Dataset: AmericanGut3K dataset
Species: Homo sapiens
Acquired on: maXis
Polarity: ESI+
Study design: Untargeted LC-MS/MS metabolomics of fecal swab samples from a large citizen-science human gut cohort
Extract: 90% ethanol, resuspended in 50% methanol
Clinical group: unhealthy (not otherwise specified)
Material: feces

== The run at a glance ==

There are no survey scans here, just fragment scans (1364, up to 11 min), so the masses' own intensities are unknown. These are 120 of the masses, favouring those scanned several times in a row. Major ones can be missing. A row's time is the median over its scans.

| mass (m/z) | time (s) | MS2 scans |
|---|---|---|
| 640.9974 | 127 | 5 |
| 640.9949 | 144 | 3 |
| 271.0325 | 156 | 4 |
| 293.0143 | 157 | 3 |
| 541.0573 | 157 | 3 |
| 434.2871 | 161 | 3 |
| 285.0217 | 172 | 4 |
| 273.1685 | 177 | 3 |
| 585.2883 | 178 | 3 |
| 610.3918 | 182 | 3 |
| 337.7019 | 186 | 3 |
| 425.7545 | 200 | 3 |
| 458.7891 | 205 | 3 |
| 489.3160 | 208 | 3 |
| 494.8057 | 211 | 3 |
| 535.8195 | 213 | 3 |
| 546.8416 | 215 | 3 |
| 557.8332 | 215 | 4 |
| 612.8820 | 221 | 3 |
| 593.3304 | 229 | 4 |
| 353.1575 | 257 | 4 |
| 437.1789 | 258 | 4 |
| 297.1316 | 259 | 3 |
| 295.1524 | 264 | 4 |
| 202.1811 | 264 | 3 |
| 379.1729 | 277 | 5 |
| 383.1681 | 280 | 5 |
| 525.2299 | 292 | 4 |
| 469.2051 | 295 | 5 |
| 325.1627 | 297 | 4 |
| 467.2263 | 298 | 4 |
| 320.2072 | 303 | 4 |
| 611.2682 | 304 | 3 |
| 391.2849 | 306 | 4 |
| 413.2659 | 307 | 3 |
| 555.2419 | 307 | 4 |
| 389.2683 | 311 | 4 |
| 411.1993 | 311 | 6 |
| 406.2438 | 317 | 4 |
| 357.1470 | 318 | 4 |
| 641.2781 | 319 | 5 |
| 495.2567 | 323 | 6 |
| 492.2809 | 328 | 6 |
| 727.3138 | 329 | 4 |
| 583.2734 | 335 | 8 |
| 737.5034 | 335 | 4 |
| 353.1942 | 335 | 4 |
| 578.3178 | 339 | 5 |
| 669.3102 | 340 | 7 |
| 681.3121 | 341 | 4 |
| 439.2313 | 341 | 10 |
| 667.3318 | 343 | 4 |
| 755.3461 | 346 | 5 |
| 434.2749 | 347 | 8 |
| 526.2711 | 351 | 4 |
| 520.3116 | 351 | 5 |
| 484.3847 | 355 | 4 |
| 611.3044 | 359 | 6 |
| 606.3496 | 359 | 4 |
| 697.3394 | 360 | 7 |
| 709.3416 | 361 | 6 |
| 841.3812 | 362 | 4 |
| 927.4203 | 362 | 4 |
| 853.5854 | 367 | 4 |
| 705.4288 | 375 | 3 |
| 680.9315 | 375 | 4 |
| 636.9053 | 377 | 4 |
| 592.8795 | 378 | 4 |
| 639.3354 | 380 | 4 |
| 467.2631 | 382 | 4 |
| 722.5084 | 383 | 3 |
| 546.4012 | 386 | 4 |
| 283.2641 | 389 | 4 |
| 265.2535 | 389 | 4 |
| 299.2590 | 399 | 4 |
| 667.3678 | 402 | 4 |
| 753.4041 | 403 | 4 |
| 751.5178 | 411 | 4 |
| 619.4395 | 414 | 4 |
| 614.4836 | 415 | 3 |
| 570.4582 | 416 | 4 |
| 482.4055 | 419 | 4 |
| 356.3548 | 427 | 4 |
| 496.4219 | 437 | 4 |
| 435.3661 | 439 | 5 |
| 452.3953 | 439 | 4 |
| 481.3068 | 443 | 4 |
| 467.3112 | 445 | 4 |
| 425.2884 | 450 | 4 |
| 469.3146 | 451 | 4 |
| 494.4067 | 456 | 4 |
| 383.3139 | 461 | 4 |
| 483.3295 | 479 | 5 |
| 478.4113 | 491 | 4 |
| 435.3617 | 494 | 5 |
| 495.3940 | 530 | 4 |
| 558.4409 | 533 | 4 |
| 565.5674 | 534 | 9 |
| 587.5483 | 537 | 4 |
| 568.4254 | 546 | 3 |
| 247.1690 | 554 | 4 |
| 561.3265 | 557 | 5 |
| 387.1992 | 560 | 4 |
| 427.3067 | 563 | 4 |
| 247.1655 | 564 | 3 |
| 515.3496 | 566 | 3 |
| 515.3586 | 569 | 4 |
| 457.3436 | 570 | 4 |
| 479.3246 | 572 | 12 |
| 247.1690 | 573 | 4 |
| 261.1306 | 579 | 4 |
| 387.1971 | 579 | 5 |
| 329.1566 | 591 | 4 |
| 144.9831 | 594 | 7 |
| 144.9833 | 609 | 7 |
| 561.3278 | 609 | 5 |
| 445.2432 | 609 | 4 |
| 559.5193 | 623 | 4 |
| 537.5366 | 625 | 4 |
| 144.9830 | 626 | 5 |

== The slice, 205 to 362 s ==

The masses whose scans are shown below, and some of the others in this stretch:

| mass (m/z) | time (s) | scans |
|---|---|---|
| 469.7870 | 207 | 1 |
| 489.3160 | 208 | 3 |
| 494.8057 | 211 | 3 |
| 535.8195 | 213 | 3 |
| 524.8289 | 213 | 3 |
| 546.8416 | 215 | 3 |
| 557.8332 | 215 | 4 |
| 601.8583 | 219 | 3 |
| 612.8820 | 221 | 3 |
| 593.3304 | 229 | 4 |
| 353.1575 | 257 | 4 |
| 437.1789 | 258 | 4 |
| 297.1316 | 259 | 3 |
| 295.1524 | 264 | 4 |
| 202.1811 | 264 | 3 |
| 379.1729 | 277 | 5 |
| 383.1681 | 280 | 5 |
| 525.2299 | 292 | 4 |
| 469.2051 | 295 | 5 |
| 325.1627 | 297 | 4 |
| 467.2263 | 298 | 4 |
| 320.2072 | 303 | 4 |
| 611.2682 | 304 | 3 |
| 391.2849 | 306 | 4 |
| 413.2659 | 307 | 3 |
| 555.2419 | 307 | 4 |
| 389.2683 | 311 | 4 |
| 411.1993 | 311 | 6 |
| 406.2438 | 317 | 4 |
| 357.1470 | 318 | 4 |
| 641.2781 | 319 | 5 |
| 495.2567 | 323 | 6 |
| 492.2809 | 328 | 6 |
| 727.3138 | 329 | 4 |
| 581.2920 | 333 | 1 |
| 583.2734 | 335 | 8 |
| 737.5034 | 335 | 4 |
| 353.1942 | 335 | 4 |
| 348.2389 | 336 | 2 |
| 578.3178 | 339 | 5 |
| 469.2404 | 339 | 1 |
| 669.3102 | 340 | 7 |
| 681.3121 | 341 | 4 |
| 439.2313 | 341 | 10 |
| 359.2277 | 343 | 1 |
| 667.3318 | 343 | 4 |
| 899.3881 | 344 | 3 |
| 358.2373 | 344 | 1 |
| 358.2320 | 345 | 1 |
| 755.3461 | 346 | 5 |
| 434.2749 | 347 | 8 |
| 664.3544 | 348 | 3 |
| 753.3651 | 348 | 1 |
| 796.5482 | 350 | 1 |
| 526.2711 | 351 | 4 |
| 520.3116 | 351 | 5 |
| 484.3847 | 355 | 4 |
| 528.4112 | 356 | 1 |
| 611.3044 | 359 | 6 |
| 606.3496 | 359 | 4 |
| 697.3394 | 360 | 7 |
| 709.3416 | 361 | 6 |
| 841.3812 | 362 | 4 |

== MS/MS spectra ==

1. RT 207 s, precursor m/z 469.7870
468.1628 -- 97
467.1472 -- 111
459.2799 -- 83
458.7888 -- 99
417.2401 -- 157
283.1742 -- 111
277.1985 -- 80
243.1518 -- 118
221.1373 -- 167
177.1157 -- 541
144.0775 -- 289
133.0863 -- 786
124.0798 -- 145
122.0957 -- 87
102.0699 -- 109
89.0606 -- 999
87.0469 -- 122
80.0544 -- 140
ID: Low-mass fragments fit 133.0863 C6H13O3+, 122.0957 C8H12N+. Commonly read as 133.0863 (polyethylene glycol unit), though other structures fit.

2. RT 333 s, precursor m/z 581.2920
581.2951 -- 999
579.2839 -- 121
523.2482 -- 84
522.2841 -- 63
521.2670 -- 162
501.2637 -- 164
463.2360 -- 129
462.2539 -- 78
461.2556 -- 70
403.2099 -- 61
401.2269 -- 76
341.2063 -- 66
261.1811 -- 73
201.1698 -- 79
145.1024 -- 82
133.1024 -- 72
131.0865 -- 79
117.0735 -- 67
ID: Ion formula probably C30H45O11+. A better scan would help confirm this.

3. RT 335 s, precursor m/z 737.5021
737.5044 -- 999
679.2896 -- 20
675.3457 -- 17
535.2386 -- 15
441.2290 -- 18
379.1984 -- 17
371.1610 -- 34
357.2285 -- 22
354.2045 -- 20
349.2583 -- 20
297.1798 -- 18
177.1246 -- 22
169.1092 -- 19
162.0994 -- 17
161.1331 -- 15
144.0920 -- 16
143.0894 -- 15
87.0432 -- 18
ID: Ion formula probably C36H74NaO13+. Another ion of the same compound would help confirm this.

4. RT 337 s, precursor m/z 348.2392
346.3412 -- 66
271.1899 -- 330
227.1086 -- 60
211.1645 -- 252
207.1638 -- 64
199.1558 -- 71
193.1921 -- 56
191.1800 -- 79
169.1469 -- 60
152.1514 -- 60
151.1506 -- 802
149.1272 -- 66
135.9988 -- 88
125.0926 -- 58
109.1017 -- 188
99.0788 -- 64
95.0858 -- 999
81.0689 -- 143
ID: Likely formula C17H30O6 ([M+NH4]+, ion C17H34NO6+). A better scan would help confirm this. Estimated probability 0.90.
Peak assignments: 81.0689 = C6H9+; 95.0858 = C7H11+; 109.1017 = C8H13+; 191.1800 = C14H23+; 271.1899 = C15H27O4+

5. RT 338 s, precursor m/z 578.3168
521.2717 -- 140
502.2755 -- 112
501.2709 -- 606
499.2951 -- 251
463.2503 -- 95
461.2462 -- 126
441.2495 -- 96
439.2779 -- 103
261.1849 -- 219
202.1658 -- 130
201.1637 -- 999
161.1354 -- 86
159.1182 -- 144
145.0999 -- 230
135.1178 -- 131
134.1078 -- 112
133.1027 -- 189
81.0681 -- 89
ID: Ion formula probably C27H48NO12+. Estimated probability 0.85.
Peak assignments: 134.1078 = C10H14+•; 145.0999 = C11H13+; 201.1637 = C15H21+; 261.1849 = C17H25O2+; 463.2503 = C22H39O10+; 501.2709 = C25H41O10+

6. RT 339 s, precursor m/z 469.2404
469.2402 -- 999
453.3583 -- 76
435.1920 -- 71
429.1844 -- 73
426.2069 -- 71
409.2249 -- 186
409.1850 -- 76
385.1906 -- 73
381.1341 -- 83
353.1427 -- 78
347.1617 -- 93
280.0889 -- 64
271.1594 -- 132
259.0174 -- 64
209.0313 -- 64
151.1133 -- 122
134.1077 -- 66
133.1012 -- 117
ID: Low-mass fragments fit 133.1012 C10H13+.

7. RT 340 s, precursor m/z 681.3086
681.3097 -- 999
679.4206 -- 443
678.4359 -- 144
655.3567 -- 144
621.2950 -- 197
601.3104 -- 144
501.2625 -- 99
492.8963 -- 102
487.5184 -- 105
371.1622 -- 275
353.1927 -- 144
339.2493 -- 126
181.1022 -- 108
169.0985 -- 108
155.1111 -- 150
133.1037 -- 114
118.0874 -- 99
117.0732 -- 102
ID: Ion formula probably C32H50NaO14+. A better scan would help confirm this.

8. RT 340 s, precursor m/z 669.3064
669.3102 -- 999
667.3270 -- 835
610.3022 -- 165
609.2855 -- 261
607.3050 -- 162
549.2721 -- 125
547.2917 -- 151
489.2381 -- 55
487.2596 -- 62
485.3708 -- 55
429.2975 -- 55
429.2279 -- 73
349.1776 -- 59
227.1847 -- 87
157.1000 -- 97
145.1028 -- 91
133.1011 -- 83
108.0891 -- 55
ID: Ion formula probably C31H50NaO14+. A better scan would help confirm this.

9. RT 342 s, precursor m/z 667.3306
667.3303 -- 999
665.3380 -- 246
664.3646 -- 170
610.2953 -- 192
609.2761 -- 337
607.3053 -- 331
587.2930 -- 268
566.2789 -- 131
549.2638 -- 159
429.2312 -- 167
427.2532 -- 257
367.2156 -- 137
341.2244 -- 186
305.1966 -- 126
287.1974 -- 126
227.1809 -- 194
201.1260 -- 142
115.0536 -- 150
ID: Ion formula probably C32H52NaO13+. A better scan would help confirm this.

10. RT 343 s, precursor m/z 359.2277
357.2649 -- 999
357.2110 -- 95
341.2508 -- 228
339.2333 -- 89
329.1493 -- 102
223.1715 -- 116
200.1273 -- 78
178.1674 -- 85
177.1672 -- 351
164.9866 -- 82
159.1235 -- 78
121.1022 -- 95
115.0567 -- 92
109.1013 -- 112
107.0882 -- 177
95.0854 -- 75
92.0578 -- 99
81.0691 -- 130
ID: Ion formula probably C16H31N4O5+. The call may need more than this one scan. Some main peaks are unassigned, so the spectrum may be mixed.

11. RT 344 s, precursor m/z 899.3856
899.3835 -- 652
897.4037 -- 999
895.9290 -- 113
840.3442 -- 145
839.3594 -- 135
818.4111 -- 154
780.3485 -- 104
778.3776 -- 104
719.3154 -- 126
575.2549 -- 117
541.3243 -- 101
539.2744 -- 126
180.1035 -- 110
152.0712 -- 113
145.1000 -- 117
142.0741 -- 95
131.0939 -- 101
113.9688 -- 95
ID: Ion formula probably C41H64NaO20+. A better scan would help confirm this.

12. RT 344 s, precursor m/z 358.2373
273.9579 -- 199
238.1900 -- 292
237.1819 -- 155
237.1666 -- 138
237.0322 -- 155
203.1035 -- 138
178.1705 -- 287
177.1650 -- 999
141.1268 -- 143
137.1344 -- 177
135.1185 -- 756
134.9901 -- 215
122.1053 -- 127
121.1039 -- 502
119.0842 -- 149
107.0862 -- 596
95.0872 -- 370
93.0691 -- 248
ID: Ion formula C22H32NO3+; adduct and structure open. A better scan would help confirm this.

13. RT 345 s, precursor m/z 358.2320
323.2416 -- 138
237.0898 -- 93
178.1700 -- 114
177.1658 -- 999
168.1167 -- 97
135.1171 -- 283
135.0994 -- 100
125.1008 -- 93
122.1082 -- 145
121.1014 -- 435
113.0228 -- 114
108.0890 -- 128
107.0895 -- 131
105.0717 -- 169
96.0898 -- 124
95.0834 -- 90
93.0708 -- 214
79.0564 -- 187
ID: Low-mass fragments fit 135.1171 C10H15+, 121.1014 C9H13+, 113.0228 C5H5O3+.

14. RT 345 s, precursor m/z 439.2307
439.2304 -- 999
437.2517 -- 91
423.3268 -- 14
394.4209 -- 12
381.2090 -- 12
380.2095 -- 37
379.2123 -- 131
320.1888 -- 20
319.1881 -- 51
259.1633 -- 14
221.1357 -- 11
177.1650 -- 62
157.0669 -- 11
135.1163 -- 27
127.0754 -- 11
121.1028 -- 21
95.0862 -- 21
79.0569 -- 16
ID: Ion formula C21H36NaO8+; adduct and structure open. A better scan would help confirm this.

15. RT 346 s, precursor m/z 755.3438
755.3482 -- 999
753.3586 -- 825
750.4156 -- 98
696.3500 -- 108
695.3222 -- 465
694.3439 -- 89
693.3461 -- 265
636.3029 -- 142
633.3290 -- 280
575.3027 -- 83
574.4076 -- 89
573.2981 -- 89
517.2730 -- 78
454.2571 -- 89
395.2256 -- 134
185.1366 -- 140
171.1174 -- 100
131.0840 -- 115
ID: Ion formula probably C35H56NaO16+. Another ion of the same compound would help confirm this.

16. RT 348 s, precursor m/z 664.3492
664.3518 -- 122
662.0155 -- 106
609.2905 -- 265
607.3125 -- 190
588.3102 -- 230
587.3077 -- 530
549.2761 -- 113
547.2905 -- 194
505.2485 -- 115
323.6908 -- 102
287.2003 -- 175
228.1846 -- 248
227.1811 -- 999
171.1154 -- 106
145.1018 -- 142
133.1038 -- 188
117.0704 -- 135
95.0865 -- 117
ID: Ion formula probably C31H54NO14+. Another ion of the same compound would help confirm this.

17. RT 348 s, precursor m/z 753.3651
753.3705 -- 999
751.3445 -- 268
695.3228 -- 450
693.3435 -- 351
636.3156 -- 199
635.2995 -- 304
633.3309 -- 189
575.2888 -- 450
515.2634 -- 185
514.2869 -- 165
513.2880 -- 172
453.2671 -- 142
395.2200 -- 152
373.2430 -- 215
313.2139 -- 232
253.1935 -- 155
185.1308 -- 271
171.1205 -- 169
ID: Ion formula probably C36H58NaO15+. A better scan would help confirm this. Estimated probability 0.81.
Peak assignments: 453.2671 = C21H41O10+; 513.2880 = C23H45O12+; 514.2869 = C28H43NaO7+•; 515.2634 = C27H40NaO8+; 575.2888 = C24H47O15+; 635.2995 = C31H48NaO12+; 636.3156 = C33H48O12+•; 693.3435 = C34H54NaO13+; 753.3705 = C36H58NaO15+ (precursor)

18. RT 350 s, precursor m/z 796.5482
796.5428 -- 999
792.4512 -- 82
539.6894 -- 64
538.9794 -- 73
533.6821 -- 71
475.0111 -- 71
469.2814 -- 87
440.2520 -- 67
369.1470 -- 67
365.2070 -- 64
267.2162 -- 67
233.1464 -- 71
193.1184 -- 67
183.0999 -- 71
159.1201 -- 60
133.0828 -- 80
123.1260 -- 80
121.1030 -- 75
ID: Ion formula probably C42H80NNaO9P+. Another ion of the same compound would help confirm this.

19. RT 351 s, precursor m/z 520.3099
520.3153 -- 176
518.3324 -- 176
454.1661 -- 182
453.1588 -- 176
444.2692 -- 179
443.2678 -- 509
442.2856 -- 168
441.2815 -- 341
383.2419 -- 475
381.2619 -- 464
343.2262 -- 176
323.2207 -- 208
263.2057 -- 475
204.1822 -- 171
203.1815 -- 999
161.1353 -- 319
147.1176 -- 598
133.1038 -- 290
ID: Ion formula probably C25H46NO10+. A better scan would help confirm this.

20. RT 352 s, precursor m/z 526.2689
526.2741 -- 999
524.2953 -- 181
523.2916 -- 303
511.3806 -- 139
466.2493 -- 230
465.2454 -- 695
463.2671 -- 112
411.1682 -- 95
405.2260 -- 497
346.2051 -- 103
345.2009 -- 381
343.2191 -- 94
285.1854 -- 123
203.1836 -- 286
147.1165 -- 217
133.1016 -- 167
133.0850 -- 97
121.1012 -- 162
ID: Low-mass fragments fit 147.1165 C11H15+, 133.1016 C10H13+, 121.1012 C9H13+.

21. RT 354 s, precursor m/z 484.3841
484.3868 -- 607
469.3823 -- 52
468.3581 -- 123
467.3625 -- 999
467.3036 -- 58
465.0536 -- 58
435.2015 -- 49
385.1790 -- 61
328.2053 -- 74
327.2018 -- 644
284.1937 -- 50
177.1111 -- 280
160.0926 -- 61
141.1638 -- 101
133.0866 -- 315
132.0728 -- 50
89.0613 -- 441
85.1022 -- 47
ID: Ion formula probably C24H54NO8+. A better scan would help confirm this.

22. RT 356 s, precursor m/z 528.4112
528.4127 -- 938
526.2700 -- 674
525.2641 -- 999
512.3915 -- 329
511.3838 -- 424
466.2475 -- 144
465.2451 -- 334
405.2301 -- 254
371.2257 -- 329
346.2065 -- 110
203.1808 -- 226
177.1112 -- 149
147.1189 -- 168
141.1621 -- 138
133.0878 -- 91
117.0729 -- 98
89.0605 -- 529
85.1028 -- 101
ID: Ion formula probably C26H58NO9+. A better scan would help confirm this.

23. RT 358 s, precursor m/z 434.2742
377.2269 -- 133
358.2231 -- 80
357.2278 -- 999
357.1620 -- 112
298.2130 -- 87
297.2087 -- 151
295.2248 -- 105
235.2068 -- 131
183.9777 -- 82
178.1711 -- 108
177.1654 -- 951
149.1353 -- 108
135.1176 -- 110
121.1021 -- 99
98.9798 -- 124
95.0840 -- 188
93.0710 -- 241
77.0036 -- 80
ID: Ion formula probably C21H40NO8+.

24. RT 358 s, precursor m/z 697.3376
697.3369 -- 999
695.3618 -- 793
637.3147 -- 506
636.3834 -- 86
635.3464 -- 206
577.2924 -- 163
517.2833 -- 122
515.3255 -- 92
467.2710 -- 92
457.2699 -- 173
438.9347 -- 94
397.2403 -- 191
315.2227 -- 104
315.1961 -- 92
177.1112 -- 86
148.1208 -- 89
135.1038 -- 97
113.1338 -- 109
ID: Ion formula probably C33H54NaO14+. A better scan would help confirm this.

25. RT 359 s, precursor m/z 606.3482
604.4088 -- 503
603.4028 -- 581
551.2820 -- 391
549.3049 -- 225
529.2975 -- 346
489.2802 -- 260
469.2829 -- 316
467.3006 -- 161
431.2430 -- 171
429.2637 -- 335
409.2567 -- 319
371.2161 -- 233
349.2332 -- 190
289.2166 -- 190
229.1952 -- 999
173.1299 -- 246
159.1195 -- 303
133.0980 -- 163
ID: Ion formula probably C29H52NO12+.

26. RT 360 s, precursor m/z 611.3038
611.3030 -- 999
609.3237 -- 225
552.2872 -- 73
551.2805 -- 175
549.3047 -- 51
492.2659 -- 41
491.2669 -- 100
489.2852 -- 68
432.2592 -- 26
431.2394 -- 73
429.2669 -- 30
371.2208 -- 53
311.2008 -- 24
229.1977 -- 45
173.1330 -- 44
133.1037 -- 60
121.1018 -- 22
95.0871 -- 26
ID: Ion formula probably C29H48NaO12+. A better scan would help confirm this. Estimated probability 0.81.
Peak assignments: 121.1018 = C9H13+; 173.1330 = C13H17+; 311.2008 = C21H27O2+; 371.2208 = C21H32NaO4+; 429.2669 = C19H41O10+; 431.2394 = C23H36NaO6+; 489.2852 = C28H41O7+; 492.2659 = C25H41NaO8+•; 549.3047 = C28H46NaO9+; 551.2805 = C27H44NaO10+; 552.2872 = C27H45NaO10+•; 611.3030 = C29H48NaO12+ (precursor)

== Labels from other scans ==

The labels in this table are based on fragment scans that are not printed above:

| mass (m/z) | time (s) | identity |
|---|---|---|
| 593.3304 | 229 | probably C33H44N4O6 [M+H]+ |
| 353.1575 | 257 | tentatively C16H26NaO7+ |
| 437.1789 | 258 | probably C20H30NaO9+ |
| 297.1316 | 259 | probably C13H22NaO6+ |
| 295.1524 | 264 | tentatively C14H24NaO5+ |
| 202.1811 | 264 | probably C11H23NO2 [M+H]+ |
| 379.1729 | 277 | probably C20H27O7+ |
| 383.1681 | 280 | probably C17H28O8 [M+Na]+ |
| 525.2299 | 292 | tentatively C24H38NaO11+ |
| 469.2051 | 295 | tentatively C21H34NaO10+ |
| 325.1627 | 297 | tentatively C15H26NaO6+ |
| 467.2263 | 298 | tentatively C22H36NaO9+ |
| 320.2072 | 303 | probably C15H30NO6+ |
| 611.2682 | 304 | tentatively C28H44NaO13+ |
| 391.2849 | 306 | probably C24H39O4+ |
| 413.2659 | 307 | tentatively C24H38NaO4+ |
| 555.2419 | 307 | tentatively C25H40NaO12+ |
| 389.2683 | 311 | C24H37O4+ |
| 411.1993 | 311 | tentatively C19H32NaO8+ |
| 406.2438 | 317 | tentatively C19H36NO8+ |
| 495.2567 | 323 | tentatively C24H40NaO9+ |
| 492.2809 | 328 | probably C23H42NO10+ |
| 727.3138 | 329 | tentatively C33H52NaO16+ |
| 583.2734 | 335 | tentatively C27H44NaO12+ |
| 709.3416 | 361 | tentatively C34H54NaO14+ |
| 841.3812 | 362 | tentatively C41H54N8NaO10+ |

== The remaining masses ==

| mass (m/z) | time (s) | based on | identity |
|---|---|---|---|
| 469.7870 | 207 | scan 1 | unlabelled |
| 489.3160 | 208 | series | probably a PEG-type polymer or detergent, in a series 44.026 Da apart in neutral mass |
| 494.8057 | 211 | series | probably a PEG-type polymer or detergent, in a series 44.026 Da apart in neutral mass |
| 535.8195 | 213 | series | probably a PEG-type polymer or detergent, in a series 44.026 Da apart in neutral mass |
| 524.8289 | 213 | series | probably a PEG-type polymer or detergent, in a series 44.026 Da apart in neutral mass |
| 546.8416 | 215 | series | probably a PEG-type polymer or detergent, in a series 44.026 Da apart in neutral mass |
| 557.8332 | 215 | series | probably a PEG-type polymer or detergent, in a series 44.026 Da apart in neutral mass |
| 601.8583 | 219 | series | probably a PEG-type polymer or detergent, in a series 44.026 Da apart in neutral mass |
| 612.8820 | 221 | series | probably a PEG-type polymer or detergent, in a series 44.026 Da apart in neutral mass |
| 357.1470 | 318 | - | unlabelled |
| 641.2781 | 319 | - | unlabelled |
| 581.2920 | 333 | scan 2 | tentatively C30H45O11+ |
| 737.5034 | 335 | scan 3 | tentatively C36H74NaO13+ |
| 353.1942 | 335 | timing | probably [M+Na]+ of the molecule that gives 348.2389 (C17H30O6) |
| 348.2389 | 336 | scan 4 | probably C17H30O6 [M+NH4]+ |
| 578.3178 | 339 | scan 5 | tentatively C27H48NO12+ |
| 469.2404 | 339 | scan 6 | unlabelled |
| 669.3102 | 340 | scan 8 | tentatively C31H50NaO14+ |
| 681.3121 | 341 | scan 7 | tentatively C32H50NaO14+ |
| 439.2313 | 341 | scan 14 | probably C21H36NaO8+ |
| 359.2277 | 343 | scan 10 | tentatively C16H31N4O5+ (the spectrum may be mixed) |
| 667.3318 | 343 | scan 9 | tentatively C32H52NaO13+ |
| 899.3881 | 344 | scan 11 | tentatively C41H64NaO20+ |
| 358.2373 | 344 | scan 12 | probably C22H32NO3+ |
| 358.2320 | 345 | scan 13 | unlabelled |
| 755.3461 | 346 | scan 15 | tentatively C35H56NaO16+ |
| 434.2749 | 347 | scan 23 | tentatively C21H40NO8+ |
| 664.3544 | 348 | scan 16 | tentatively C31H54NO14+ |
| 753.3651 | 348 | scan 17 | tentatively C36H58NaO15+ |
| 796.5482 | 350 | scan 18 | tentatively C42H80NNaO9P+ |
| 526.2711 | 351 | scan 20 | unlabelled |
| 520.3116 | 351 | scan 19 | tentatively C25H46NO10+ |
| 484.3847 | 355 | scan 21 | tentatively C24H54NO8+ |
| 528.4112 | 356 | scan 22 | tentatively C26H58NO9+ |
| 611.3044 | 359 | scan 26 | tentatively C29H48NaO12+ |
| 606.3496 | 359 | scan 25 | tentatively C29H52NO12+ |
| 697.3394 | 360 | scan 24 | tentatively C33H54NaO14+ |

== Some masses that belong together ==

- At 336 s, 2 masses probably come from one molecule, C17H30O6: 348.2389 [M+NH4]+ and 353.1942 [M+Na]+.